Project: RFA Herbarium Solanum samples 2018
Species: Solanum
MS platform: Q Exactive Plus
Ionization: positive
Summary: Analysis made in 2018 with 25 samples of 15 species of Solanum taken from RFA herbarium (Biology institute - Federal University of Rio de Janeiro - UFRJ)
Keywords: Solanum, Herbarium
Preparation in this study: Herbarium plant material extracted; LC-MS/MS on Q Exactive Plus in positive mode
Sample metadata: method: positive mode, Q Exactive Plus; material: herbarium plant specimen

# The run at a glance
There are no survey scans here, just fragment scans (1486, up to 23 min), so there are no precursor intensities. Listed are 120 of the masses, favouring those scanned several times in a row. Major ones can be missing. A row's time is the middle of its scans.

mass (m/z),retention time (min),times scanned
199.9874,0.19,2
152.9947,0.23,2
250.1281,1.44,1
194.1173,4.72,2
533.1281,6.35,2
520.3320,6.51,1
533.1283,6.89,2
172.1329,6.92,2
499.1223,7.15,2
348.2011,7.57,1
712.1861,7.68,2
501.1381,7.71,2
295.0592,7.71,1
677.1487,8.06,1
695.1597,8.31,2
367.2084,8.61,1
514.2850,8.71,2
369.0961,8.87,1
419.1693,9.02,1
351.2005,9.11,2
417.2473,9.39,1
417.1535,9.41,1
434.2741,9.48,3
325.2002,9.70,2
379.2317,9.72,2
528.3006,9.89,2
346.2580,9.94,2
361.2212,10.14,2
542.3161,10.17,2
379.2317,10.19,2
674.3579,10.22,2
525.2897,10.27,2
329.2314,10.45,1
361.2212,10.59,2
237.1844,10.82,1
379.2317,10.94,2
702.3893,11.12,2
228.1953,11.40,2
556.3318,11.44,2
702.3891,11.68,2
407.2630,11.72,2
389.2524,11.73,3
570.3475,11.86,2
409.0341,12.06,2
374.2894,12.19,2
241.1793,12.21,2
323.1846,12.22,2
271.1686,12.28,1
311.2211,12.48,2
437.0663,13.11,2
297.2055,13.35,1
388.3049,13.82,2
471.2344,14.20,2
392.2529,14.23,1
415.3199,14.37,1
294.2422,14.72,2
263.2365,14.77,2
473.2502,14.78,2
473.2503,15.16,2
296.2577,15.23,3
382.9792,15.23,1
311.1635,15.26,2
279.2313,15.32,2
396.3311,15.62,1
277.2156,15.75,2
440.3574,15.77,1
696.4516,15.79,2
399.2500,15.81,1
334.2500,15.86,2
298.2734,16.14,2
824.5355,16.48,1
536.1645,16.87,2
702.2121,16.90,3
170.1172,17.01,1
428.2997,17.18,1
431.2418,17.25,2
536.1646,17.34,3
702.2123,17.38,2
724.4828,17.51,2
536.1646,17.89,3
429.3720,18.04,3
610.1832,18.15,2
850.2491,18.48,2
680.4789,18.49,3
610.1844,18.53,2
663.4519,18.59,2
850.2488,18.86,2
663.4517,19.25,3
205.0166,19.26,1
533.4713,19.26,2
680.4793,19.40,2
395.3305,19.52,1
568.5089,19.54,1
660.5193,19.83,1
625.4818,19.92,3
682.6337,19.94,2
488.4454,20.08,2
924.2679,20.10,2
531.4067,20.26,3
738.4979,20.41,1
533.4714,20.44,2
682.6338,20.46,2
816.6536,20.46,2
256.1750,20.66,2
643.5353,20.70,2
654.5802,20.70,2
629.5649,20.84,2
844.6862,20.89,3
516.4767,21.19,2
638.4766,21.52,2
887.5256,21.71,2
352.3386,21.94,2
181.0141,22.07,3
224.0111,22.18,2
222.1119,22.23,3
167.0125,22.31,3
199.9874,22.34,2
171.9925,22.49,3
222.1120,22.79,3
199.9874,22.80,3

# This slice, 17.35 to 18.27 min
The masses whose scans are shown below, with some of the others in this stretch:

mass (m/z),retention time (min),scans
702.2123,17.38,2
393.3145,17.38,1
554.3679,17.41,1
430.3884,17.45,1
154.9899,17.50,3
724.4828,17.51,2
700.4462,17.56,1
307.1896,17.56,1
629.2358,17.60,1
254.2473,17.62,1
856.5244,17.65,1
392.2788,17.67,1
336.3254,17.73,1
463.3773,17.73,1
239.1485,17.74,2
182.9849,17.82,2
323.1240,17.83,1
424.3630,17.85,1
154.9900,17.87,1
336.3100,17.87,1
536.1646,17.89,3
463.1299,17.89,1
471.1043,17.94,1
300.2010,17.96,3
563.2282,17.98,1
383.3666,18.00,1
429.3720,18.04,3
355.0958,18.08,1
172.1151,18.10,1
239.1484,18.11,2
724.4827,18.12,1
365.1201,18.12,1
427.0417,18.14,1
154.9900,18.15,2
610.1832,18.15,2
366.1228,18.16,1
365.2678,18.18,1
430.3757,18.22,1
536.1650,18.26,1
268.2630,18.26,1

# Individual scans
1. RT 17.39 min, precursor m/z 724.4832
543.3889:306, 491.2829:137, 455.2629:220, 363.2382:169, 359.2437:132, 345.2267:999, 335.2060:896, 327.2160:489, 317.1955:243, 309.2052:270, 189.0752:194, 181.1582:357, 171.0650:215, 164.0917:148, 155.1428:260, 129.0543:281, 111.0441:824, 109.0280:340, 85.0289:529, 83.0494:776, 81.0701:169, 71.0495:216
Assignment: Likely formula C36H66O13 ([M+NH4]+, ion C36H70NO13+). Confidence 0.73.
Candidates for C36H66O13 [M+NH4]+, with the chance of each:
- CCCCCCCCCCCC(=O)OCC1OC(COC(=O)CCCCCCCCCCC)(OC2OC(CO)C(O)C(O)C2O)C(O)C1O (0.05)
- CCCCCCCCCCCC(=O)OCC1OC(OC2(CO)OC(COC(=O)CCCCCCCCCCC)C(O)C2O)C(O)C(O)C1O (0.04)
- CCCCCCCCCCCC(=O)OCC1OC(OC2(CO)OC(CO)C(O)C2OC(=O)CCCCCCCCCCC)C(O)C(O)C1O (0.03)
- something else (0.88)
Peak assignments:
- 71.0495: C4H7O+
- 81.0701: C6H9+
- 83.0494: C5H7O+
- 85.0289: C4H5O2+
- 109.0280: C6H5O2+
- 111.0441: C6H7O2+
- 129.0543: C6H9O3+
- 155.1428: C10H19O+
- 164.0917: C6H14NO4+
- 171.0650: C8H11O4+
- 181.1582: C12H21O+
- 189.0752: C8H13O5+
- 309.2052: C18H29O4+
- 317.1955: C16H29O6+
- 327.2160: C18H31O5+
- 335.2060: C16H31O7+
- 345.2267: C18H33O6+
- 359.2437: C22H33NO3+•
- 363.2382: C18H35O7+
- 491.2829: C24H43O10+
- 543.3889: C30H55O8+

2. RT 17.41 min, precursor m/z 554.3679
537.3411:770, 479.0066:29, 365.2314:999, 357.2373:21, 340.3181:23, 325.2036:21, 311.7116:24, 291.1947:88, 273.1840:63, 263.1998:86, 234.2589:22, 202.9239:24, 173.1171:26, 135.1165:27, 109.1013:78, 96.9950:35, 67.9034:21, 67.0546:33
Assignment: Ion formula probably C30H52NO8+. Confidence 0.60.
Peak assignments:
- 109.1013: C8H13+
- 263.1998: C17H27O2+
- 273.1840: C18H25O2+
- 291.1947: C18H27O3+
- 365.2314: C21H33O5+
- 537.3411: C30H49O8+ (loss of NH3)

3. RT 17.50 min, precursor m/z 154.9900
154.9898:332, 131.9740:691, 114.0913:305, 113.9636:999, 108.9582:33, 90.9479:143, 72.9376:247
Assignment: Reads as inorganic or metal-containing ion. Confidence 0.80.

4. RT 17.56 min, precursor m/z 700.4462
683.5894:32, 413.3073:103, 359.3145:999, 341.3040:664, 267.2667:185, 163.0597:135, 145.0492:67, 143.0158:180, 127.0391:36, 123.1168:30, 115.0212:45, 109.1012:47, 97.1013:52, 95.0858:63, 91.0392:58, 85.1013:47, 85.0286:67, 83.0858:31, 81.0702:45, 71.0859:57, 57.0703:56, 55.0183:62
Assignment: Ion formula probably C33H66NO14+.
Peak assignments:
- 55.0183: C3H3O+
- 57.0703: C4H9+
- 71.0859: C5H11+
- 81.0702: C6H9+
- 85.0286: C4H5O2+
- 85.1013: C6H13+
- 91.0392: C3H7O3+
- 95.0858: C7H11+
- 97.1013: C7H13+
- 109.1012: C8H13+
- 145.0492: C6H9O4+
- 163.0597: C6H11O5+
- 341.3040: C21H41O3+
- 359.3145: C21H43O4+

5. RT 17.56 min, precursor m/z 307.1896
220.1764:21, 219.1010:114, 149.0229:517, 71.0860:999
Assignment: Likely formula C18H26O4 ([M+H]+, ion C18H27O4+). Confidence 1.00. Class: Benzene and substituted derivatives.
Candidates for C18H26O4 [M+H]+, with the chance of each:
- Diisopentyl phthalate, CC(C)CCOC(=O)c1ccccc1C(=O)OCCC(C)C (0.08)
- Dipentyl phthalate, CCCCCOC(=O)c1ccccc1C(=O)OCCCCC (0.06)
- something else (0.86)
Peak assignments:
- 71.0860: C5H11+
- 149.0229: C8H5O3+
- 219.1010: C13H15O3+ (loss of C5H12O)

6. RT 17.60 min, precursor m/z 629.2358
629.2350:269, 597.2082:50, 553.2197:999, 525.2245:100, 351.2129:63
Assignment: Ion formula probably C35H34N4NaO6+. This ion alone may not settle the call. Confidence 0.69.
Peak assignments:
- 553.2197: C33H30N4NaO3+ (loss of C2H4O3)
- 597.2082: C34H30N4NaO5+ (loss of CH4O)
- 629.2350: C35H34N4NaO6+ precursor

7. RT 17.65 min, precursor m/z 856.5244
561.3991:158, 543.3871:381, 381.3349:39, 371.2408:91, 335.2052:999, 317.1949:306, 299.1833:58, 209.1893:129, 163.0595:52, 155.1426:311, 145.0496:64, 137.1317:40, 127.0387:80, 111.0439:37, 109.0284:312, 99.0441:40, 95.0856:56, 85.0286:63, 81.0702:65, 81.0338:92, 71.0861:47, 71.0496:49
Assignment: Low-mass fragments fit 155.1426 C10H19O+, 145.0496 C6H9O4+, 127.0387 C6H7O3+, 109.0284 C6H5O2+, 95.0856 C7H11+, 85.0286 C4H5O2+, 81.0702 C6H9+, 81.0338 C5H5O+. No confident formula. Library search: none.

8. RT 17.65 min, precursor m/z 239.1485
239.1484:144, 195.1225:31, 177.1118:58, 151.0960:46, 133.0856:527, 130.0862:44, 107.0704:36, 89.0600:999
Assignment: [M+H]+ of C10H22O6, probably pentaethylene glycol, OCCOCCOCCOCCOCCO. Confidence 0.90. Class: Organooxygen compounds.
Candidates for C10H22O6 [M+H]+, with the chance of each:
- pentaethylene glycol, OCCOCCOCCOCCOCCO (0.90)
- something else (0.10)
Peak assignments:
- 89.0600: C4H9O2+ (*CCOCCO)
- 133.0856: C6H13O3+ (*CCOCCOCCO)
- 151.0960: C6H15O4+ (*OCCOCCOCCO)
- 177.1118: C8H17O4+ (*CCOCCOCCOCCO)
- 239.1484: C10H23O6+ precursor

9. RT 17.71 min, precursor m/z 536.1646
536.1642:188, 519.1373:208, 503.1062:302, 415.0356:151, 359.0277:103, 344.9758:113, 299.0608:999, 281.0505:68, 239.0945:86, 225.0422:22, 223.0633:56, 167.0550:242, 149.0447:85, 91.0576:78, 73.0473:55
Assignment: Reads as siloxane background ion. Confidence 0.95.

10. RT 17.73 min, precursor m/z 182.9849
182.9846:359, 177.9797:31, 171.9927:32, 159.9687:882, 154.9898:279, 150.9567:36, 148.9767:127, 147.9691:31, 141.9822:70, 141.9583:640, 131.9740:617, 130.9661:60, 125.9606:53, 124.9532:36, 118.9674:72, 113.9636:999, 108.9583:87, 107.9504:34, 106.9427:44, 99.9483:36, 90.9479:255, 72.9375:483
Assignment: Reads as inorganic or metal-containing ion. Confidence 0.80.

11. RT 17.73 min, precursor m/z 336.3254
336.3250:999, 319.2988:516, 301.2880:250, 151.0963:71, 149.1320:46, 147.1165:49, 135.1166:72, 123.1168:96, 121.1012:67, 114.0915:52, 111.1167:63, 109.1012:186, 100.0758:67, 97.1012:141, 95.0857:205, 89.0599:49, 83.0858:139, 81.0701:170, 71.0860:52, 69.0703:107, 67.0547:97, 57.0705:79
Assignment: Tentatively the lipid FA 22:2 amide (C22H41NO, [M+H]+). A better scan would help confirm this. Confidence 0.73.
Peak assignments:
- 57.0705: C4H9+
- 67.0547: C5H7+
- 69.0703: C5H9+
- 71.0860: C5H11+
- 81.0701: C6H9+
- 83.0858: C6H11+
- 95.0857: C7H11+
- 97.1012: C7H13+
- 100.0758: C5H10NO+
- 109.1012: C8H13+
- 111.1167: C8H15+
- 114.0915: C6H12NO+
- 121.1012: C9H13+
- 123.1168: C9H15+
- 135.1166: C10H15+
- 147.1165: C11H15+
- 149.1320: C11H17+
- 301.2880: C22H37+ (loss of H2O + NH3)
- 319.2988: C22H39O+ (loss of NH3)
- 336.3250: C22H42NO+ precursor

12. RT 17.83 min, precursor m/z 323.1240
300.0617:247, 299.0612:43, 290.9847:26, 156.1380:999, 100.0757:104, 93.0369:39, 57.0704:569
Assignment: Low-mass fragments fit 100.0757 C5H10NO+. No confident formula. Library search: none.

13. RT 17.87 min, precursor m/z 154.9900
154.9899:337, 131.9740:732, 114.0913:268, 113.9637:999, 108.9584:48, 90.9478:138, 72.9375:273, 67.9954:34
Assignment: Reads as inorganic or metal-containing ion. Confidence 0.80.

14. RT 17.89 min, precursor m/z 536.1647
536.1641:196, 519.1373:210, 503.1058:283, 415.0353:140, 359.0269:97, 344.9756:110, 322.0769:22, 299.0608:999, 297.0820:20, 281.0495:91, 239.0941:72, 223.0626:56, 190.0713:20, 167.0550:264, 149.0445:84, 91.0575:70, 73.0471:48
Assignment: Reads as siloxane background ion. Confidence 0.95.

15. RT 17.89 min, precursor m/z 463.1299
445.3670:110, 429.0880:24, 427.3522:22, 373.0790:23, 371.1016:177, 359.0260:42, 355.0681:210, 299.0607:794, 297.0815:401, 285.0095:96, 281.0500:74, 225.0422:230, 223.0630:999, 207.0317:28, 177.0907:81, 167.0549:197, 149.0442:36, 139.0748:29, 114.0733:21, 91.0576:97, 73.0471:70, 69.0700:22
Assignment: Reads as siloxane background ion. Confidence 0.87.

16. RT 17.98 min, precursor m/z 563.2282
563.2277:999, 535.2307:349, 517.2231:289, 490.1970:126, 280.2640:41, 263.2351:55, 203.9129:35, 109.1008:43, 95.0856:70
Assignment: Losses from the precursor: CH2O2 to 517.2231. Low-mass fragments fit 109.1008 C8H13+, 95.0856 C7H11+. No confident formula. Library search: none.

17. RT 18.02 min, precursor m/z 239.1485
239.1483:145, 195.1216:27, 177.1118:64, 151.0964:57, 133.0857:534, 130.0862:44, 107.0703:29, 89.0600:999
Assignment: [M+H]+ of C10H22O6, probably pentaethylene glycol, OCCOCCOCCOCCOCCO. Confidence 0.90.
Candidates for C10H22O6 [M+H]+, with the chance of each:
- pentaethylene glycol, OCCOCCOCCOCCOCCO (0.90)
- something else (0.10)
Peak assignments:
- 89.0600: C4H9O2+ (*CCOCCO)
- 133.0857: C6H13O3+ (*CCOCCOCCO)
- 151.0964: C6H15O4+ (*OCCOCCOCCO)
- 177.1118: C8H17O4+ (*CCOCCOCCOCCO)
- 239.1483: C10H23O6+ precursor

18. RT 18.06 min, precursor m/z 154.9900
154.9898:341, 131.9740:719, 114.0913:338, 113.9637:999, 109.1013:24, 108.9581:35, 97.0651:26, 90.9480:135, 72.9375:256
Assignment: Reads as inorganic or metal-containing ion. Confidence 0.80.

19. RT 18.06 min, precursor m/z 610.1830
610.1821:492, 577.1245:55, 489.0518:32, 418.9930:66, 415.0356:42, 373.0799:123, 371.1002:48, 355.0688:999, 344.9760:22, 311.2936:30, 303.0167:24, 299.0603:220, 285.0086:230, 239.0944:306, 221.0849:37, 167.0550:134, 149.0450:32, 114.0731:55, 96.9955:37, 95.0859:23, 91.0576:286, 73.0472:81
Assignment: Reads as siloxane background ion. Confidence 0.95.

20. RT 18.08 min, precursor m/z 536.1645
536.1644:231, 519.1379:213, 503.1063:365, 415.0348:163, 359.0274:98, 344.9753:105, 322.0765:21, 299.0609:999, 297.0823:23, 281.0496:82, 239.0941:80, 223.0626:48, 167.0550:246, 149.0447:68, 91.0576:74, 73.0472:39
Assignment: Reads as siloxane background ion. Confidence 0.95.

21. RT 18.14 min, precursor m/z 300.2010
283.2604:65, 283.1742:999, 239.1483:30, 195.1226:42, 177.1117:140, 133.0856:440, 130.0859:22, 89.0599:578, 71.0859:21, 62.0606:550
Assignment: The ion is C12H30NO7+. Confidence 0.98. Class: Organooxygen compounds.
Peak assignments:
- 89.0599: C4H9O2+
- 133.0856: C6H13O3+
- 195.1226: C8H19O5+
- 283.1742: C12H27O7+ (loss of NH3)

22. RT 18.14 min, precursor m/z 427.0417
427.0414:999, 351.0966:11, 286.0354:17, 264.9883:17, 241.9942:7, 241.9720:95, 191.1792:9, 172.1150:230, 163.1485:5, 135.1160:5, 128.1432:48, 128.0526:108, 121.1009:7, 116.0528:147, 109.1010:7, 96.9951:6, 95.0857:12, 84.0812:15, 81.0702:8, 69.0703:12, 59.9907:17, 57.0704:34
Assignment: Low-mass fragments fit 128.1432 C8H18N+, 95.0857 C7H11+, 69.0703 C5H9+. No confident formula. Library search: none.

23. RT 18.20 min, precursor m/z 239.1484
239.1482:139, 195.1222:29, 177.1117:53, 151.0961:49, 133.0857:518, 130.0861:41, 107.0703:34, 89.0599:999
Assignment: [M+H]+ of C10H22O6, probably pentaethylene glycol, OCCOCCOCCOCCOCCO. Confidence 0.90. Class: Organooxygen compounds.
Candidates for C10H22O6 [M+H]+, with the chance of each:
- pentaethylene glycol, OCCOCCOCCOCCOCCO (0.90)
- something else (0.10)
Peak assignments:
- 89.0599: C4H9O2+ (*CCOCCO)
- 133.0857: C6H13O3+ (*CCOCCOCCO)
- 151.0961: C6H15O4+ (*OCCOCCOCCO)
- 177.1117: C8H17O4+ (*CCOCCOCCOCCO)
- 239.1482: C10H23O6+ precursor

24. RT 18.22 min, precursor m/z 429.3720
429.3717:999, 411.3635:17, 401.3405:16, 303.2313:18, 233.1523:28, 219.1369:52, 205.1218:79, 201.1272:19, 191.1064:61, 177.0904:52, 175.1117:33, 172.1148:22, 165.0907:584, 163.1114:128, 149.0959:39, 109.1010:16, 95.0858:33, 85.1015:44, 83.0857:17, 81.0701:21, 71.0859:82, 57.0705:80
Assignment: The ion is C29H49O2+. Confidence 0.99. Class: Prenol lipids.
Peak assignments:
- 57.0705: C4H9+
- 71.0859: C5H11+
- 85.1015: C6H13+
- 95.0858: C7H11+
- 149.0959: C10H13O+
- 163.1114: C11H15O+
- 165.0907: C10H13O2+
- 175.1117: C12H15O+
- 177.0904: C11H13O2+
- 191.1064: C12H15O2+
- 205.1218: C13H17O2+
- 219.1369: C14H19O2+
- 233.1523: C15H21O2+
- 429.3717: C29H49O2+ precursor

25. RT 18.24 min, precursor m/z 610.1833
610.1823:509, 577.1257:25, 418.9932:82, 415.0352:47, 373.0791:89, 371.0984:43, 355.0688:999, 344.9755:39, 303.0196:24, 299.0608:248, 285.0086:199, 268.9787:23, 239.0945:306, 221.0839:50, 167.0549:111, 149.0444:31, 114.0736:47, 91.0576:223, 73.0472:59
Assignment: Reads as siloxane background ion. Confidence 0.95.

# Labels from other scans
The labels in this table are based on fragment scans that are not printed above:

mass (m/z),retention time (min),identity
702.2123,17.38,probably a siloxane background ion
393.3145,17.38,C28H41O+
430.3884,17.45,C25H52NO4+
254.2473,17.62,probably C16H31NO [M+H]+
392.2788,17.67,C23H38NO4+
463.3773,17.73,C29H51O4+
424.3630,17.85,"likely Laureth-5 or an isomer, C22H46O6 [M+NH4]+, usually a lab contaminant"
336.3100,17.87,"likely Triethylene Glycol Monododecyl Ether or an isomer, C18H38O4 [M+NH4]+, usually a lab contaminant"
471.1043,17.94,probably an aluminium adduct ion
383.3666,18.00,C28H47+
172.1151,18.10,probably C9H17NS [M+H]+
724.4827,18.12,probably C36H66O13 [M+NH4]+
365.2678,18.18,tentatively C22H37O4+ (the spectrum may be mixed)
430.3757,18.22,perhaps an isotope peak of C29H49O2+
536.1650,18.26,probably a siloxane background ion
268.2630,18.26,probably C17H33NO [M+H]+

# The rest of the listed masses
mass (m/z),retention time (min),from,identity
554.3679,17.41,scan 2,tentatively C30H52NO8+
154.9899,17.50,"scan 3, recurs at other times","probably an inorganic or metal-containing ion (perhaps background, or a peak's tail)"
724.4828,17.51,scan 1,probably C36H66O13 [M+NH4]+
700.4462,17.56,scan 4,tentatively C33H66NO14+
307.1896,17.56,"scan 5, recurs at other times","probably C18H26O4 [M+H]+ (perhaps background, or a peak's tail)"
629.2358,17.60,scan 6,tentatively C35H34N4NaO6+
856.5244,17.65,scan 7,not assigned
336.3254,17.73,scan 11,"tentatively FA 22:2 amide, C22H41NO [M+H]+, usually a lab contaminant"
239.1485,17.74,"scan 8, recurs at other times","likely pentaethylene glycol, C10H22O6 [M+H]+, usually a lab contaminant (perhaps background, or a peak's tail)"
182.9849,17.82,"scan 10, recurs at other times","probably an inorganic or metal-containing ion (perhaps background, or a peak's tail)"
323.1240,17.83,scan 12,not assigned
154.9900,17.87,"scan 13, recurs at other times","probably an inorganic or metal-containing ion (perhaps background, or a peak's tail)"
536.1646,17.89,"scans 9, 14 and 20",probably a siloxane background ion
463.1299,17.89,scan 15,probably a siloxane background ion
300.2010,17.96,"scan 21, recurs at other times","C12H30NO7+ (perhaps background, or a peak's tail)"
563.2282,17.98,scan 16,not assigned
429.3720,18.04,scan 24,C29H49O2+
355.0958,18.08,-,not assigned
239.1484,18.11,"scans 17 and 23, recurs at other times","likely pentaethylene glycol, C10H22O6 [M+H]+, usually a lab contaminant (perhaps background, or a peak's tail)"
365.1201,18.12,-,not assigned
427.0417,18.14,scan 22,not assigned
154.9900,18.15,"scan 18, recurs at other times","probably an inorganic or metal-containing ion (perhaps background, or a peak's tail)"
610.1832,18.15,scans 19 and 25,probably a siloxane background ion
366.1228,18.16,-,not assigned